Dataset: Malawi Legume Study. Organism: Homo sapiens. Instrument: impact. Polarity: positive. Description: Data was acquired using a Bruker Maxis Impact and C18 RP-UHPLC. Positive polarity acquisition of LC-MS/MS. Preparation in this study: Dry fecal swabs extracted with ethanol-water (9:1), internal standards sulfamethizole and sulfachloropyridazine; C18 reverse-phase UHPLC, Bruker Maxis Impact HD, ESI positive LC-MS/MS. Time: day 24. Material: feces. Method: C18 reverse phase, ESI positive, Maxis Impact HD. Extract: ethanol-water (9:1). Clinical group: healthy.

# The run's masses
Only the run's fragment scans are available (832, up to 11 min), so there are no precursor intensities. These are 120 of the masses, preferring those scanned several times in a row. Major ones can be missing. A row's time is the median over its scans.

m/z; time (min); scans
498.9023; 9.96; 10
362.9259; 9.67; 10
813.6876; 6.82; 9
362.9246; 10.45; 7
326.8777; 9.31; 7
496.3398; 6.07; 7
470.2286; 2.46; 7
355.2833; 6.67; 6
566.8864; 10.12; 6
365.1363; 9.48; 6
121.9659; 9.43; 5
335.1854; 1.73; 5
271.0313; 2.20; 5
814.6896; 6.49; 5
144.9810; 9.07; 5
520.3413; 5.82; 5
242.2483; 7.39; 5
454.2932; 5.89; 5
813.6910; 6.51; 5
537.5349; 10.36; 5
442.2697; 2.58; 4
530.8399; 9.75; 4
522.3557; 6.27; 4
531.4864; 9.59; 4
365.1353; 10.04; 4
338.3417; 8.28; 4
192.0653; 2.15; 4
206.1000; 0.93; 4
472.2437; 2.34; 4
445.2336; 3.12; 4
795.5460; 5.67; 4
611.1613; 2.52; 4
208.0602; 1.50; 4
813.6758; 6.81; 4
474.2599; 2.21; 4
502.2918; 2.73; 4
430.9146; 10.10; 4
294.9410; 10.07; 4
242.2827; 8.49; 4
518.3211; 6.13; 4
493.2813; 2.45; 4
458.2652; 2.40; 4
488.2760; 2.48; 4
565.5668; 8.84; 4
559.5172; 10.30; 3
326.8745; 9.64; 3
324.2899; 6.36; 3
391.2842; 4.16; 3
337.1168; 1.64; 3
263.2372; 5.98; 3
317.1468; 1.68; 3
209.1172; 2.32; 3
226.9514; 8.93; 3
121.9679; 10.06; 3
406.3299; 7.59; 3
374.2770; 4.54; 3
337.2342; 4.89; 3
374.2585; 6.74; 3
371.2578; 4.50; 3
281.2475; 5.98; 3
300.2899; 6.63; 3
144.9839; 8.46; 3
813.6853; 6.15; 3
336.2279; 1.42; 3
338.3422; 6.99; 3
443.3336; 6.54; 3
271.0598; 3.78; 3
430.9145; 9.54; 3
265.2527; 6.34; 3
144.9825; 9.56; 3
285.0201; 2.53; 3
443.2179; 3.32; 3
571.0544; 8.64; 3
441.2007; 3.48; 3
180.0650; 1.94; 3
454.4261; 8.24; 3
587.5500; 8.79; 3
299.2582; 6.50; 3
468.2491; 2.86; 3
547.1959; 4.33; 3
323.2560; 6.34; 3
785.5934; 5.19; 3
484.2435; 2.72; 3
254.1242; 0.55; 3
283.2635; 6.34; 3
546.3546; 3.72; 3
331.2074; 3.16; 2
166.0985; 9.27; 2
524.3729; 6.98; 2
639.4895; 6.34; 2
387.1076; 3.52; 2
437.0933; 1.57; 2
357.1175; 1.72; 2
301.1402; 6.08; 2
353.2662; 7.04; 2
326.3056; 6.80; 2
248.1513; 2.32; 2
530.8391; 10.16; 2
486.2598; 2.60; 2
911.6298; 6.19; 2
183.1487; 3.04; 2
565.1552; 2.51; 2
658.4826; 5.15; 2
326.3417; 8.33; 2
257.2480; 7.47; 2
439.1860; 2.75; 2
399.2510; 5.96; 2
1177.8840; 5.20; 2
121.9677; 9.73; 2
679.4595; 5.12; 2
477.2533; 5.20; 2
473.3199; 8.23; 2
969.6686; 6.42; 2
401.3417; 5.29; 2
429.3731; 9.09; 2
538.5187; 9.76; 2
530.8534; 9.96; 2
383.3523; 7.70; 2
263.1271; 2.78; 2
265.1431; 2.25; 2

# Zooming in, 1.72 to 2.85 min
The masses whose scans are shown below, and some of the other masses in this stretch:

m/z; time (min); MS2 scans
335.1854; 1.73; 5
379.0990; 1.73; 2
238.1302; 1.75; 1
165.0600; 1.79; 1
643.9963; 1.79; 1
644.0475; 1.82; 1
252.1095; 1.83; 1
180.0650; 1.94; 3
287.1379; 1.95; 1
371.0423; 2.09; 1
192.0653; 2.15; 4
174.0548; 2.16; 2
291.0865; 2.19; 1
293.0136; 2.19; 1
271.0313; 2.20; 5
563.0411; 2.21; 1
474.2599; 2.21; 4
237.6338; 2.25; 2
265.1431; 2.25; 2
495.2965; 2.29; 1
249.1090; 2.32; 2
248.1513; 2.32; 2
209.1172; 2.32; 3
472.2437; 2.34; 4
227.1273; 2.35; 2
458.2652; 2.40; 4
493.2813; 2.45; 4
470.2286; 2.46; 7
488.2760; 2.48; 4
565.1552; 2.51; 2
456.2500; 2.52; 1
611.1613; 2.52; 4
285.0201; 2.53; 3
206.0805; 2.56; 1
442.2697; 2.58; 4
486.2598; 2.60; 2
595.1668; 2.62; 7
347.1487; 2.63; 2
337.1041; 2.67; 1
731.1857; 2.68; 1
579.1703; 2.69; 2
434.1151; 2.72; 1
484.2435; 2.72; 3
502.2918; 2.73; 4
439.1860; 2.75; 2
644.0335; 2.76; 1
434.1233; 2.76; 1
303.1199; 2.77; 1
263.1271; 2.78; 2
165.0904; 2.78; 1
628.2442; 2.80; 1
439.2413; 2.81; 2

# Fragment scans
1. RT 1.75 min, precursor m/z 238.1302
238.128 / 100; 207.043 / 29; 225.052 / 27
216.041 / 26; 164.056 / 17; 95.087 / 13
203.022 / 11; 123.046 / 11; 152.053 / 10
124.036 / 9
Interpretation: Formula: undetermined. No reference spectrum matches.

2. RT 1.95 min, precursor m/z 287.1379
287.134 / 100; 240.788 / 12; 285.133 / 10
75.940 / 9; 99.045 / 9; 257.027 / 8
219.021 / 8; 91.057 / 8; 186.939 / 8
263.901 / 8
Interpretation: Composition C14H20N2NaO3+; not identified further. This ion alone may not settle the call.

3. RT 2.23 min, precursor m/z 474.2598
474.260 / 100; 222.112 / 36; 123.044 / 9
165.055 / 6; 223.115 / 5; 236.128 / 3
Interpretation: Likely Di-dihydrocaffeoyl spermidine, O=C(CCc1ccc(O)c(O)c1)NCCCCNCCCNC(=O)CCc1ccc(O)c(O)c1 (C25H35N3O6, [M+H]+). (p = 0.81).
Peak formulas, by exact mass: 123.044 C7H7O2+ from *Cc1ccc(O)c(O)c1 | 165.055 C9H9O3+ from *C(=O)CCc1ccc(O)c(O)c1 | 222.112 C12H16NO3+ from *CCCNC(=O)CCc1ccc(O)c(O)c1 | 236.128 C13H18NO3+ from *CCCCNC(=O)CCc1ccc(O)c(O)c1 | 474.260 C25H36N3O6+ precursor
Structure candidates for C25H35N3O6 [M+H]+, most likely first: Di-dihydrocaffeoyl spermidine, O=C(CCc1ccc(O)c(O)c1)NCCCCNCCCNC(=O)CCc1ccc(O)c(O)c1 (0.81) | NCCCCN(CCCNC(=O)CCc1ccc(O)c(O)c1)C(=O)CCc1ccc(O)c(O)c1 (0.06) | NCCCNCCCCN(C(=O)CCc1ccc(O)c(O)c1)C(=O)CCc1ccc(O)c(O)c1 (0.03) | NCCCN(CCCCNC(=O)CCc1ccc(O)c(O)c1)C(=O)CCc1ccc(O)c(O)c1 (0.03) | something else (0.07)

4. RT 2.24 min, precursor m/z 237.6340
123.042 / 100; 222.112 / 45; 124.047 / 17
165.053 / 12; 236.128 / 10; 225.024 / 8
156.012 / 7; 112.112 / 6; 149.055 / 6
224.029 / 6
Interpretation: Formula: undetermined. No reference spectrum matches.

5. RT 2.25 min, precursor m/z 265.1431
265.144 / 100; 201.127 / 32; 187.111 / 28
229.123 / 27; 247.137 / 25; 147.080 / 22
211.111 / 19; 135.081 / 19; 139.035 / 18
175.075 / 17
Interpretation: C15H21O4+; most likely C15H20O4 as [M+H]+. No structure assigned.

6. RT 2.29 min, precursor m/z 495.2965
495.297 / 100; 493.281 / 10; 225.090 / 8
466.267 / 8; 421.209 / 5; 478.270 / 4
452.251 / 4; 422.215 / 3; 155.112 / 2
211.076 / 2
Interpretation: C28H39N4O4+; most likely C28H38N4O4 as [M+H]+. No structure assigned. A better scan would help confirm this. (p = 0.91).
Peak formulas, by exact mass: 211.076 C14H11O2+ | 452.251 C26H34N3O4+ loss of C2H5N | 466.267 C27H36N3O4+ loss of CH3N | 478.270 C28H36N3O4+ loss of NH3 | 495.297 C28H39N4O4+ precursor

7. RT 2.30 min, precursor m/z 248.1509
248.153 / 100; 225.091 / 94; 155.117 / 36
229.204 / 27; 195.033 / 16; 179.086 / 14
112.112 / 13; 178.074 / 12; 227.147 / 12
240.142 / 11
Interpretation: Small ions: 112.112 C7H14N+. Formula: undetermined. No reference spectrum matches.

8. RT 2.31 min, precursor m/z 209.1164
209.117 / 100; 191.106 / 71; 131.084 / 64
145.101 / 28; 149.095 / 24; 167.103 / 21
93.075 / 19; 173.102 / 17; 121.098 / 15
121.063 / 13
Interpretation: Ion formula probably C12H17O3+.

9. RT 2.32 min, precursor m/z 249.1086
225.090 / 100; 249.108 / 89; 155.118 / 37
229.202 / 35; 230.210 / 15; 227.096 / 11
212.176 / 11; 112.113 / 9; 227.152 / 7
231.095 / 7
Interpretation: Ion formula probably C12H18NaO4+. A better scan would help confirm this. Much of the strong signal is not assigned to this ion.

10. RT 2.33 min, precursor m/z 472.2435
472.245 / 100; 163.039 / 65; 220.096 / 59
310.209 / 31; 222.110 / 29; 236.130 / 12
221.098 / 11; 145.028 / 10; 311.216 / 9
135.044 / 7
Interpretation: Tentatively O=C(C=Cc1ccc(O)c(O)c1)NCCCNCCCCNC(=O)CCc1ccc(O)c(O)c1 (C25H33N3O6, [M+H]+). (p = 0.60).
Peak formulas, by exact mass: 135.044 C8H7O2+ | 145.028 C9H5O2+ | 163.039 C9H7O3+ | 220.096 C12H14NO3+ | 472.245 C25H34N3O6+ precursor
Structure candidates for C25H33N3O6 [M+H]+, most likely first: O=C(C=Cc1ccc(O)c(O)c1)NCCCNCCCCNC(=O)CCc1ccc(O)c(O)c1 (0.60) | something else (0.40)

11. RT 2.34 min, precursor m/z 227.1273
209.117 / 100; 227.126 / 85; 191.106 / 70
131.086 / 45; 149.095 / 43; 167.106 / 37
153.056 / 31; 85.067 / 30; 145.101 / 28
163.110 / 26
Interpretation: [M+H]+ of C12H18O4; a weak lead is 12-hydroxyjasmonic acid, O=C(O)CC1CCC(=O)C1CC=CCCO or something close to it. (p = 0.68).
Peak formulas, by exact mass: 131.086 C10H11+ | 145.101 C11H13+ | 167.106 C10H15O2+ loss of C2H4O2 | 191.106 C12H15O2+ loss of 2 H2O | 209.117 C12H17O3+ loss of H2O | 227.126 C12H19O4+ precursor
Structure candidates for C12H18O4 [M+H]+, most likely first: 12-hydroxyjasmonic acid, O=C(O)CC1CCC(=O)C1CC=CCCO (0.44) | 4'-hydroxyjasmonic acid, CC(O)C=CCC1C(=O)CCC1CC(=O)O (0.03) | something else (0.53)

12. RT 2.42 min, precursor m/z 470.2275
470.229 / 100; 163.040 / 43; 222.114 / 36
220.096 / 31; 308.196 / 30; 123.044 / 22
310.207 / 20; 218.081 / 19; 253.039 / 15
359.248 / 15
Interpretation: [M+H]+ of C25H31N3O6; a weak lead is Di-caffeoyl-spermidine, O=C(C=Cc1ccc(O)c(O)c1)NCCCCNCCCNC(=O)C=Cc1ccc(O)c(O)c1 or something close to it. (p = 0.57).
Peak formulas, by exact mass: 123.044 C7H7O2+ | 163.040 C9H7O3+ | 218.081 C12H12NO3+ | 220.096 C12H14NO3+ | 222.114 C12H16NO3+ | 308.196 C16H26N3O3+ | 470.229 C25H32N3O6+ precursor
Structure candidates for C25H31N3O6 [M+H]+, most likely first: Di-caffeoyl-spermidine, O=C(C=Cc1ccc(O)c(O)c1)NCCCCNCCCNC(=O)C=Cc1ccc(O)c(O)c1 (0.08) | NCCCCN(CCCNC(=O)C=Cc1ccc(O)c(O)c1)C(=O)C=Cc1ccc(O)c(O)c1 (0.07) | something else (0.85)

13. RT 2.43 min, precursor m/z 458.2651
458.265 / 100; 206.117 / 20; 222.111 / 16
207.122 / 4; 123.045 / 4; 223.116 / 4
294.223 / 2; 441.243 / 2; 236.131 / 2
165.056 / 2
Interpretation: C25H36N3O5+; most likely C25H35N3O5 as [M+H]+. No structure assigned. (p = 0.96).
Peak formulas, by exact mass: 123.045 C7H7O2+ | 165.056 C9H9O3+ | 206.117 C12H16NO2+ | 222.111 C12H16NO3+ | 294.223 C21H28N+ | 458.265 C25H36N3O5+ precursor
Structure candidates for C25H35N3O5 [M+H]+, most likely first: O=C(CCc1ccc(O)c(O)c1)NCCCCNCCCNC(=O)CCc1cccc(O)c1 (in silico) (0.16) | O=C(CCc1ccc(O)c(O)c1)NCCCCNCCCNC(=O)CCc1ccc(O)cc1 (in silico) (0.03) | something else (0.81)

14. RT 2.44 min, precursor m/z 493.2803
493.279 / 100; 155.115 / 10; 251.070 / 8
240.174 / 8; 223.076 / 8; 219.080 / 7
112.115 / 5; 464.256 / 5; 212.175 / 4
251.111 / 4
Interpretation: Composition C28H37N4O4+; not identified further. A better scan would help confirm this. (p = 0.95).
Peak formulas, by exact mass: 212.175 C11H22N3O+ | 219.080 C16H11O+ | 223.076 C15H11O2+ | 240.174 C17H22N+ | 251.070 C16H11O3+ | 464.256 C27H34N3O4+ loss of CH3N | 493.279 C28H37N4O4+ precursor

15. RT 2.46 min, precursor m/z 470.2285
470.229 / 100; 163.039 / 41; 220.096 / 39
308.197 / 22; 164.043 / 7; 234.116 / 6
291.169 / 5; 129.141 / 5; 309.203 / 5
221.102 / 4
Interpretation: [M+H]+ of C25H31N3O6. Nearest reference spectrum Di-caffeoyl-spermidine, O=C(C=Cc1ccc(O)c(O)c1)NCCCCNCCCNC(=O)C=Cc1ccc(O)c(O)c1; the fit is partial, so an isomer is as likely.
Peak formulas, by exact mass: 163.039 C9H7O3+ | 220.096 C12H14NO3+ | 291.169 C16H23N2O3+ | 308.197 C16H26N3O3+ | 470.229 C25H32N3O6+ precursor

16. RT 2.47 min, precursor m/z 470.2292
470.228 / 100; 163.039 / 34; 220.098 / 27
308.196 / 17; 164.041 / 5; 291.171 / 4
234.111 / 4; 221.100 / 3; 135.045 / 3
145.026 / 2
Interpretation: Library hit: Di-caffeoyl-spermidine; C25H31N3O6; [M+H]+; O=C(C=Cc1ccc(O)c(O)c1)NCCCCNCCCNC(=O)C=Cc1ccc(O)c(O)c1.
Peak formulas, by exact mass: 163.039 C9H7O3+ caffeoyl acylium | 220.098 C12H14NO3+ from *CCCNC(=O)C=Cc1ccc(O)c(O)c1 | 234.111 C13H16NO3+ from *CCCCNC(=O)C=Cc1ccc(O)c(O)c1 | 291.171 C16H23N2O3+ | 308.196 C16H26N3O3+ | 470.228 C25H32N3O6+ precursor

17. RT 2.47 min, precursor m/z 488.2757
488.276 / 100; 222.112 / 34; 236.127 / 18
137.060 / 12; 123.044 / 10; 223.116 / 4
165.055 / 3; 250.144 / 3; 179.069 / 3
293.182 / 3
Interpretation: Composition C26H38N3O6+; not identified further. (p = 0.96).
Peak formulas, by exact mass: 123.044 C7H7O2+ | 137.060 C8H9O2+ | 165.055 C9H9O3+ | 222.112 C12H16NO3+ | 236.127 C13H18NO3+ | 250.144 C14H20NO3+ | 488.276 C26H38N3O6+ precursor

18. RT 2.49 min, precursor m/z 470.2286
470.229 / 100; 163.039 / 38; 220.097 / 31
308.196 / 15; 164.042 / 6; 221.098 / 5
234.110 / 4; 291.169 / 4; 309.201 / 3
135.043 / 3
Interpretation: Di-caffeoyl-spermidine, C25H31N3O6, [M+H]+, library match (level 2). SMILES O=C(C=Cc1ccc(O)c(O)c1)NCCCCNCCCNC(=O)C=Cc1ccc(O)c(O)c1.
Peak formulas, by exact mass: 163.039 C9H7O3+ caffeoyl acylium | 220.097 C12H14NO3+ from *CCCNC(=O)C=Cc1ccc(O)c(O)c1 | 291.169 C16H23N2O3+ | 308.196 C16H26N3O3+ | 470.229 C25H32N3O6+ precursor

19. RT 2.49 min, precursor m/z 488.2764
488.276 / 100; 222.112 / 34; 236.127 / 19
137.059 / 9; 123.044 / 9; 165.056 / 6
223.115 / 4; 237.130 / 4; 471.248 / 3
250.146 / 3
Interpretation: Composition C26H38N3O6+; not identified further. (p = 0.96).
Peak formulas, by exact mass: 123.044 C7H7O2+ | 137.059 C8H9O2+ | 165.056 C9H9O3+ | 222.112 C12H16NO3+ | 236.127 C13H18NO3+ | 250.146 C14H20NO3+ | 471.248 C26H35N2O6+ loss of NH3 | 488.276 C26H38N3O6+ precursor

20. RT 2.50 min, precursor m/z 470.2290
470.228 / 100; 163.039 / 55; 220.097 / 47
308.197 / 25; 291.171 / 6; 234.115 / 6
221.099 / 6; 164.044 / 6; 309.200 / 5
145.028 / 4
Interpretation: Di-caffeoyl-spermidine, C25H31N3O6, [M+H]+, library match (level 2). SMILES C(=CC(=O)NCCCNCCCCNC(=O)C=Cc1ccc(O)c(O)c1)c1ccc(O)c(O)c1.
Peak formulas, by exact mass: 163.039 C9H7O3+ caffeoyl acylium | 220.097 C12H14NO3+ from *CCCNC(=O)C=Cc1ccc(O)c(O)c1 | 291.171 C16H23N2O3+ | 308.197 C16H26N3O3+ | 470.228 C25H32N3O6+ precursor

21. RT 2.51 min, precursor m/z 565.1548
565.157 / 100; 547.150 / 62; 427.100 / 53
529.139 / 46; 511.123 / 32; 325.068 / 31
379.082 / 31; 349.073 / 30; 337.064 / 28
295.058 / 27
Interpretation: Composition C26H29O14+; not identified further. (p = 1.00).
Peak formulas, by exact mass: 295.058 C17H11O5+ | 337.064 C8H17O14+ | 427.100 C22H19O9+ | 511.123 C26H23O11+ loss of 3 H2O | 565.157 C26H29O14+ precursor

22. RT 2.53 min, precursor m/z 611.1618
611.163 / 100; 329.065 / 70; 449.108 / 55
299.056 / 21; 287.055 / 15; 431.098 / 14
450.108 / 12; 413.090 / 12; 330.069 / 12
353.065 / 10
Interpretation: Composition C27H31O16+; not identified further. (p = 1.00). Class: Flavonoids.
Peak formulas, by exact mass: 287.055 C15H11O6+ | 299.056 C16H11O6+ | 329.065 C17H13O7+ | 353.065 C19H13O7+ | 431.098 C21H19O10+ | 449.108 C21H21O11+ | 611.163 C27H31O16+ precursor

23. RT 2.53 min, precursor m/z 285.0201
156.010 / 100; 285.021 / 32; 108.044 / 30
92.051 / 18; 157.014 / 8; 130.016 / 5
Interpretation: Tentatively Sulfachloropyridazine, Nc1ccc(S(=O)(=O)Nc2ccc(Cl)nn2)cc1 (C10H9ClN4O2S, [M+H]+). A better scan would help confirm this. (p = 0.52).
Peak formulas, by exact mass: 108.044 C6H6NO+ | 130.016 C4H5ClN3+ | 285.021 C10H10ClN4O2S+ precursor
Structure candidates for C10H9ClN4O2S [M+H]+, most likely first: Sulfachloropyridazine, Nc1ccc(S(=O)(=O)Nc2ccc(Cl)nn2)cc1 (0.52) | Sulfaclozine, Nc1ccc(S(=O)(=O)Nc2cncc(Cl)n2)cc1 (0.33) | something else (0.15)

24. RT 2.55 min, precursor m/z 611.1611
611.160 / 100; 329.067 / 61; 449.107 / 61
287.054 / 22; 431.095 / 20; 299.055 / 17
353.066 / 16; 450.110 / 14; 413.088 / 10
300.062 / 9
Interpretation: Level 3: C27H30O16 | [M+H]+ | O=c1cc(-c2ccc(O)c(O)c2)oc2c(C3OC(CO)C(O)C(O)C3OC3OC(CO)C(O)C(O)C3O)c(O)cc(O)c12 or isomer.
Peak formulas, by exact mass: 287.054 C15H11O6+ | 299.055 C16H11O6+ | 329.067 C17H13O7+ | 353.066 C19H13O7+ | 413.088 C21H17O9+ | 431.095 C21H19O10+ | 449.107 C21H21O11+ | 611.160 C27H31O16+ precursor

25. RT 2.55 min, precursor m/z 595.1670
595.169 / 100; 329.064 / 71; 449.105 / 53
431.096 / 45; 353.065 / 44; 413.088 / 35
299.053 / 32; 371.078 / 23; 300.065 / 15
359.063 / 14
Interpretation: Composition C27H31O15+; not identified further. (p = 0.99). Class: Flavonoids.
Peak formulas, by exact mass: 299.053 C16H11O6+ | 329.064 C17H13O7+ | 353.065 C19H13O7+ | 359.063 C14H15O11+ | 371.078 C19H15O8+ | 413.088 C21H17O9+ | 431.096 C21H19O10+ | 449.105 C21H21O11+ | 595.169 C27H31O15+ precursor

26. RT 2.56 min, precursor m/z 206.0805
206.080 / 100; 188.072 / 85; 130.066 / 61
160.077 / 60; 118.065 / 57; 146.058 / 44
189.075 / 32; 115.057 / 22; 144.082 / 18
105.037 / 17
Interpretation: Likely Indolelactic acid, O=C(O)C(O)Cc1c[nH]c2ccccc12 (C11H11NO3, [M+H]+). A better scan would help confirm this. (p = 0.83).
Peak formulas, by exact mass: 118.065 C8H8N+ from *c1c[nH]c2ccccc12 | 130.066 C9H8N+ indolylmethyl (quinolinium) | 160.077 C10H10NO+ loss of CH2O2 | 188.072 C11H10NO2+ loss of H2O | 206.080 C11H12NO3+ precursor
Structure candidates for C11H11NO3 [M+H]+, most likely first: Indolelactic acid, O=C(O)C(O)Cc1c[nH]c2ccccc12 (0.83) | something else (0.17)

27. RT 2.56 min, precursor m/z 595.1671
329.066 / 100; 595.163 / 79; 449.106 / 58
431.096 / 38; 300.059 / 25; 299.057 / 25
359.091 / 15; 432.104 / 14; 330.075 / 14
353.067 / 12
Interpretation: Composition C27H31O15+; not identified further. (p = 0.99).
Peak formulas, by exact mass: 299.057 C16H11O6+ | 329.066 C17H13O7+ | 353.067 C19H13O7+ | 431.096 C21H19O10+ | 449.106 C21H21O11+ | 595.163 C27H31O15+ precursor

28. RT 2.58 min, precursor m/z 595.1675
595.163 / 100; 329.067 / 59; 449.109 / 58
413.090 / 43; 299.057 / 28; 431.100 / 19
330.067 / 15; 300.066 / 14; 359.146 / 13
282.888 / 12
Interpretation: Composition C27H31O15+; not identified further. (p = 0.99).
Peak formulas, by exact mass: 299.057 C16H11O6+ | 329.067 C17H13O7+ | 431.100 C21H19O10+ | 449.109 C21H21O11+ | 595.163 C27H31O15+ precursor

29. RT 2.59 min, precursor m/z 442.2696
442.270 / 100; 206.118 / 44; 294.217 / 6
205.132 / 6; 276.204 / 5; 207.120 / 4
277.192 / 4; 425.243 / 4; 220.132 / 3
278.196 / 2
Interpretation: C25H36N3O4+; most likely C25H35N3O4 as [M+H]+. No structure assigned. (p = 0.88). Class: Phenols.
Peak formulas, by exact mass: 206.118 C12H16NO2+ | 220.132 C13H18NO2+ | 277.192 C16H25N2O2+ | 294.217 C16H28N3O2+ | 425.243 C25H33N2O4+ loss of NH3 | 442.270 C25H36N3O4+ precursor
Structure candidates for C25H35N3O4 [M+H]+, most likely first: NCCCCN(CCCNC(=O)CCc1ccc(O)cc1)C(=O)CCc1ccc(O)cc1 (in silico) (0.11) | O=C(CCc1ccc(O)cc1)NCCCCNCCCNC(=O)CCc1ccc(O)cc1 (in silico) (0.05) | something else (0.84)

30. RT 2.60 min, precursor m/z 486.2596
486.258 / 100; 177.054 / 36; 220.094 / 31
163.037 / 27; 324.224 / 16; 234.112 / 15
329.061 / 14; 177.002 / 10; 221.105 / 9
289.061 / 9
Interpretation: Ion formula probably C26H36N3O6+. (p = 0.77).
Peak formulas, by exact mass: 177.054 C10H9O3+ | 234.112 C13H16NO3+ | 486.258 C26H36N3O6+ precursor

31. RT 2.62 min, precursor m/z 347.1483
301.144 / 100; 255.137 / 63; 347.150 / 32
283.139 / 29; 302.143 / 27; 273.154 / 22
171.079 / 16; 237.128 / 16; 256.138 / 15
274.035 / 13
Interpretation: C19H23O6+; most likely C19H22O6 as [M+H]+. No structure assigned. (p = 0.80).
Peak formulas, by exact mass: 171.079 C12H11O+ | 237.128 C17H17O+ | 255.137 C17H19O2+ loss of C2H4O4 | 301.144 C18H21O4+ loss of CH2O2 | 347.150 C19H23O6+ precursor
Structure candidates for C19H22O6 [M+H]+, most likely first: Gibberellin A34-catabolite, C=C1CC23CC1CCC2C1=CC(=O)C(O)C(C)(C(=O)O)C1C3C(=O)O (0.05) | C=C1CC23CC1(O)CCC2C12CCC(=O)C(C)(C(=O)O1)C2C3C(=O)O (0.04) | CC1CC(=O)C2C(C(=O)O)CCCC2C12CC(c1ccoc1)OC2=O (0.04) | something else (0.87)

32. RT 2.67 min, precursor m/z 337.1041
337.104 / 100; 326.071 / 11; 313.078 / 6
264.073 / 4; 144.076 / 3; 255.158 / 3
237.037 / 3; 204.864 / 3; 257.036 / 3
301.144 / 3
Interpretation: Ion formula probably C18H18NaO5+. This ion alone may not settle the call.

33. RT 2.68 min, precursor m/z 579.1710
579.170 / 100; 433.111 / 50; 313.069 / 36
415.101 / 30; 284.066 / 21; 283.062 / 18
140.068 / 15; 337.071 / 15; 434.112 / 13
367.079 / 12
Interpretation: C27H31O14+; most likely C27H30O14 as [M+H]+. No structure assigned. (p = 1.00).
Peak formulas, by exact mass: 283.062 C16H11O5+ | 313.069 C17H13O6+ | 337.071 C19H13O6+ | 367.079 C20H15O7+ | 415.101 C21H19O9+ | 433.111 C21H21O10+ | 579.170 C27H31O14+ precursor
Structure candidates for C27H30O14 [M+H]+, most likely first: Vitexin-2''-O-rhamnoside, CC1OC(OC2C(c3c(O)cc(O)c4c(=O)cc(-c5ccc(O)cc5)oc34)OC(CO)C(O)C2O)C(O)C(O)C1O (0.20) | something else (0.80)

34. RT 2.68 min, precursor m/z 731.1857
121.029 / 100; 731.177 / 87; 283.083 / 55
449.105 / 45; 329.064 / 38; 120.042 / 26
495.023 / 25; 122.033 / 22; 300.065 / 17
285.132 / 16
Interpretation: Ion formula probably C34H35O18+. (p = 0.58).
Peak formulas, by exact mass: 121.029 C7H5O2+ | 283.083 C13H15O7+ | 285.132 C14H21O6+ | 329.064 C17H13O7+ | 449.105 C21H21O11+ | 731.177 C34H35O18+ precursor
Structure candidates for C34H34O18 [M+H]+, most likely first: O=C(OCC1OC(Oc2c(-c3ccc(O)cc3)oc3cc(OC4OC(CO)C(O)C(O)C4O)cc(O)c3c2=O)C(O)C(O)C1O)c1ccc(O)cc1 (0.15) | O=C(OC1C(CO)OC(Oc2c(-c3ccc(O)cc3)oc3cc(OC4OC(CO)C(O)C(O)C4O)cc(O)c3c2=O)C(O)C1O)c1ccc(O)cc1 (0.09) | Isorientin 4'-O-glucoside 2''-O-p-hydroxybenzoagte, O=C(OC1C(c2c(O)cc3oc(-c4ccc(OC5OC(CO)C(O)C(O)C5O)c(O)c4)cc(=O)c3c2O)OC(CO)C(O)C1O)c1ccc(O)cc1 (0.08) | something else (0.68)

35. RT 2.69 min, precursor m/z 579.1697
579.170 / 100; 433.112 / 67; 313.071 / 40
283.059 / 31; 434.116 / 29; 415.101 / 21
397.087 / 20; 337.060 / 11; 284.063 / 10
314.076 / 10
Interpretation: [M+H]+ of C27H30O14; a weak lead is CC1OC(OC2C(CO)OC(c3c(O)cc(O)c4c(=O)cc(-c5ccc(O)cc5)oc34)C(O)C2O)C(O)C(O)C1O or something close to it. (p = 0.51). Class: Flavonoids.
Peak formulas, by exact mass: 283.059 C16H11O5+ | 313.071 C17H13O6+ | 337.060 C8H17O14+ | 415.101 C21H19O9+ | 433.112 C21H21O10+ | 579.170 C27H31O14+ precursor

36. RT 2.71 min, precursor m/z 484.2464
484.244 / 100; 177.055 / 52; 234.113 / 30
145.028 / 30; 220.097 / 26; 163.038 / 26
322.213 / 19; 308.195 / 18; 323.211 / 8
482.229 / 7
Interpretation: Composition C26H34N3O6+; not identified further. (p = 1.00).
Peak formulas, by exact mass: 145.028 C9H5O2+ | 163.038 C9H7O3+ | 177.055 C10H9O3+ | 220.097 C12H14NO3+ | 234.113 C13H16NO3+ | 322.213 C17H28N3O3+ | 323.211 C21H27N2O+ | 484.244 C26H34N3O6+ precursor

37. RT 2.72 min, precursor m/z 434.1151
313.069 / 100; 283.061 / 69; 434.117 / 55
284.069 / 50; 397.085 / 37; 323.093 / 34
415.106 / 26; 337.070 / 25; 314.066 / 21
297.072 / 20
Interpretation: Tentative formulas, best first: C17H26NO8P2+, score 0.11. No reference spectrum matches.

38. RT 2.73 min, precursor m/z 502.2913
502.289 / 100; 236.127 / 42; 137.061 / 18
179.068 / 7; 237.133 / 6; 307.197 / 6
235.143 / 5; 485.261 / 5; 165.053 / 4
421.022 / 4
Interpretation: Ion formula probably C27H40N3O6+. (p = 0.55).
Peak formulas, by exact mass: 137.061 C8H9O2+ | 235.143 C13H19N2O2+ | 236.127 C13H18NO3+ | 485.261 C27H37N2O6+ loss of NH3 | 502.289 C27H40N3O6+ precursor

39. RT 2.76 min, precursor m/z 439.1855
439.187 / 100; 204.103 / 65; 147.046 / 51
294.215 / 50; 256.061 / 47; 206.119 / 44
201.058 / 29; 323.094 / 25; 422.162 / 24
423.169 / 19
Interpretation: Ion formula probably C24H27N2O6+. A better scan would help confirm this. (p = 0.73).
Peak formulas, by exact mass: 204.103 C12H14NO2+ | 206.119 C12H16NO2+ | 256.061 C14H10NO4+ | 422.162 C24H24NO6+ loss of NH3 | 439.187 C24H27N2O6+ precursor

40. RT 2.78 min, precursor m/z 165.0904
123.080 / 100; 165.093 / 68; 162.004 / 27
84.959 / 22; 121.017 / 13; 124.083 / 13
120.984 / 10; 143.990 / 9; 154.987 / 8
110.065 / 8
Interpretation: Losses from the precursor: C2H2O to 123.080. Tentative formulas, best first: C10H13O2+, score 0.10. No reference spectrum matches.

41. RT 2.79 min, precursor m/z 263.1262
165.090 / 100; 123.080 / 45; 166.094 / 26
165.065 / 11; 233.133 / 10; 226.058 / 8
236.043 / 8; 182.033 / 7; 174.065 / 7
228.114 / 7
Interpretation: Ion formula probably C15H19O4+. A better scan would help confirm this. (p = 0.78).
Peak formulas, by exact mass: 123.080 C8H11O+ | 165.090 C10H13O2+ loss of C5H6O2

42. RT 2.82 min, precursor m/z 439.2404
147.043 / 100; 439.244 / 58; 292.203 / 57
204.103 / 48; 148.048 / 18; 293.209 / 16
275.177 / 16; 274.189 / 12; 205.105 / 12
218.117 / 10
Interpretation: Ion formula probably C25H32N3O4+. The selected precursor is its M+1 isotope peak. (p = 0.57)

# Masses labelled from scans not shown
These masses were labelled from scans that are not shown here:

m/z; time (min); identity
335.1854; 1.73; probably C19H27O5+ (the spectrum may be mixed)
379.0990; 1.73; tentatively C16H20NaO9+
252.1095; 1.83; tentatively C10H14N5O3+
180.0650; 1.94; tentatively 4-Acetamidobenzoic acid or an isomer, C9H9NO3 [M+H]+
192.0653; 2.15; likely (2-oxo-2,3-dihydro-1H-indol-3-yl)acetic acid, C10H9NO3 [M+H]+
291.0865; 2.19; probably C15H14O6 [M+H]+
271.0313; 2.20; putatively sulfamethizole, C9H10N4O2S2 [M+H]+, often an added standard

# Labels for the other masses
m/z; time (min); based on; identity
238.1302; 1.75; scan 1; unknown
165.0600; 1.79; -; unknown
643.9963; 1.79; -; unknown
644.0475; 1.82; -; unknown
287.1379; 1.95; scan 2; probably C14H20N2NaO3+
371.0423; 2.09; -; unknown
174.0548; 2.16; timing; probably [M+H-H2O]+ of the molecule that gives 192.0653 (likely (2-oxo-2,3-dihydro-1H-indol-3-yl)acetic acid)
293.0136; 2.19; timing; probably [M+Na]+ of the molecule that gives 271.0313 (putatively sulfamethizole), often an added standard
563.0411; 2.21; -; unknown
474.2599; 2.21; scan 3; likely Di-dihydrocaffeoyl spermidine, C25H35N3O6 [M+H]+
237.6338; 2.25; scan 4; unknown
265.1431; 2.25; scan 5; probably C15H20O4 [M+H]+
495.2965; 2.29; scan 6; probably C28H38N4O4 [M+H]+
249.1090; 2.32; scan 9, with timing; probably [M+Na]+ of the molecule that gives 227.1273 (tentatively 12-hydroxyjasmonic acid or an isomer)
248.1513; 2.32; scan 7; unknown
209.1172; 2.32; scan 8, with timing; probably [M+H-H2O]+ of the molecule that gives 227.1273 (tentatively 12-hydroxyjasmonic acid or an isomer)
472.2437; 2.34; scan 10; tentatively O=C(C=Cc1ccc(O)c(O)c1)NCCCNCCCCNC(=O)CCc1ccc(O)c(O)c1, C25H33N3O6 [M+H]+
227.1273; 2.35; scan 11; tentatively 12-hydroxyjasmonic acid or an isomer, C12H18O4 [M+H]+
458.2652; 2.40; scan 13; probably C25H35N3O5 [M+H]+
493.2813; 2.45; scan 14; probably C28H37N4O4+
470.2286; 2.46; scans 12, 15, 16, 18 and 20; putatively Di-caffeoyl-spermidine, C25H31N3O6 [M+H]+
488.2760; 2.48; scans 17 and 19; C26H38N3O6+
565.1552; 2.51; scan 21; C26H29O14+
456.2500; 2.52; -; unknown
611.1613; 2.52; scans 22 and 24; tentatively O=c1cc(-c2ccc(O)c(O)c2)oc2c(C3OC(CO)C(O)C(O)C3OC3OC(CO)C(O)C(O)C3O)c(O)cc(O)c12 or an isomer, C27H30O16 [M+H]+
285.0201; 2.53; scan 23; tentatively Sulfachloropyridazine, C10H9ClN4O2S [M+H]+, often an added standard
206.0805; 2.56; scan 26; likely Indolelactic acid, C11H11NO3 [M+H]+
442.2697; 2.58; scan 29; probably C25H35N3O4 [M+H]+
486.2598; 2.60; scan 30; tentatively C26H36N3O6+
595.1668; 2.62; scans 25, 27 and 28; C27H31O15+
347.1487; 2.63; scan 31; probably C19H22O6 [M+H]+
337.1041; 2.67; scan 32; tentatively C18H18NaO5+
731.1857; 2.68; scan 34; tentatively C34H35O18+
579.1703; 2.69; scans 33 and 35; tentatively CC1OC(OC2C(CO)OC(c3c(O)cc(O)c4c(=O)cc(-c5ccc(O)cc5)oc34)C(O)C2O)C(O)C(O)C1O or an isomer, C27H30O14 [M+H]+
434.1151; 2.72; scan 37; unknown
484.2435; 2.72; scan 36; C26H34N3O6+
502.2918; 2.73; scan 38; tentatively C27H40N3O6+
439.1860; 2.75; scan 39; tentatively C24H27N2O6+
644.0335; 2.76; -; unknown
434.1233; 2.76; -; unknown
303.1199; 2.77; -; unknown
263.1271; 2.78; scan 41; tentatively C15H19O4+
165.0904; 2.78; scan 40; unknown
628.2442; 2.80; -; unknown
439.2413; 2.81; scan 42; perhaps an isotope peak of C25H32N3O4+

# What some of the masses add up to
- At 2.15 min, 2 masses probably come from one molecule, likely (2-oxo-2,3-dihydro-1H-indol-3-yl)acetic acid (C10H9NO3): 192.0653 [M+H]+ and 174.0548 [M+H-H2O]+.
- At 2.20 min, 2 masses probably come from one molecule, putatively sulfamethizole (C9H10N4O2S2), often an added standard: 271.0313 [M+H]+ and 293.0136 [M+Na]+.
- At 2.35 min, 3 masses probably come from one molecule, tentatively 12-hydroxyjasmonic acid or an isomer (C12H18O4): 227.1273 [M+H]+, 249.1090 [M+Na]+ and 209.1172 [M+H-H2O]+.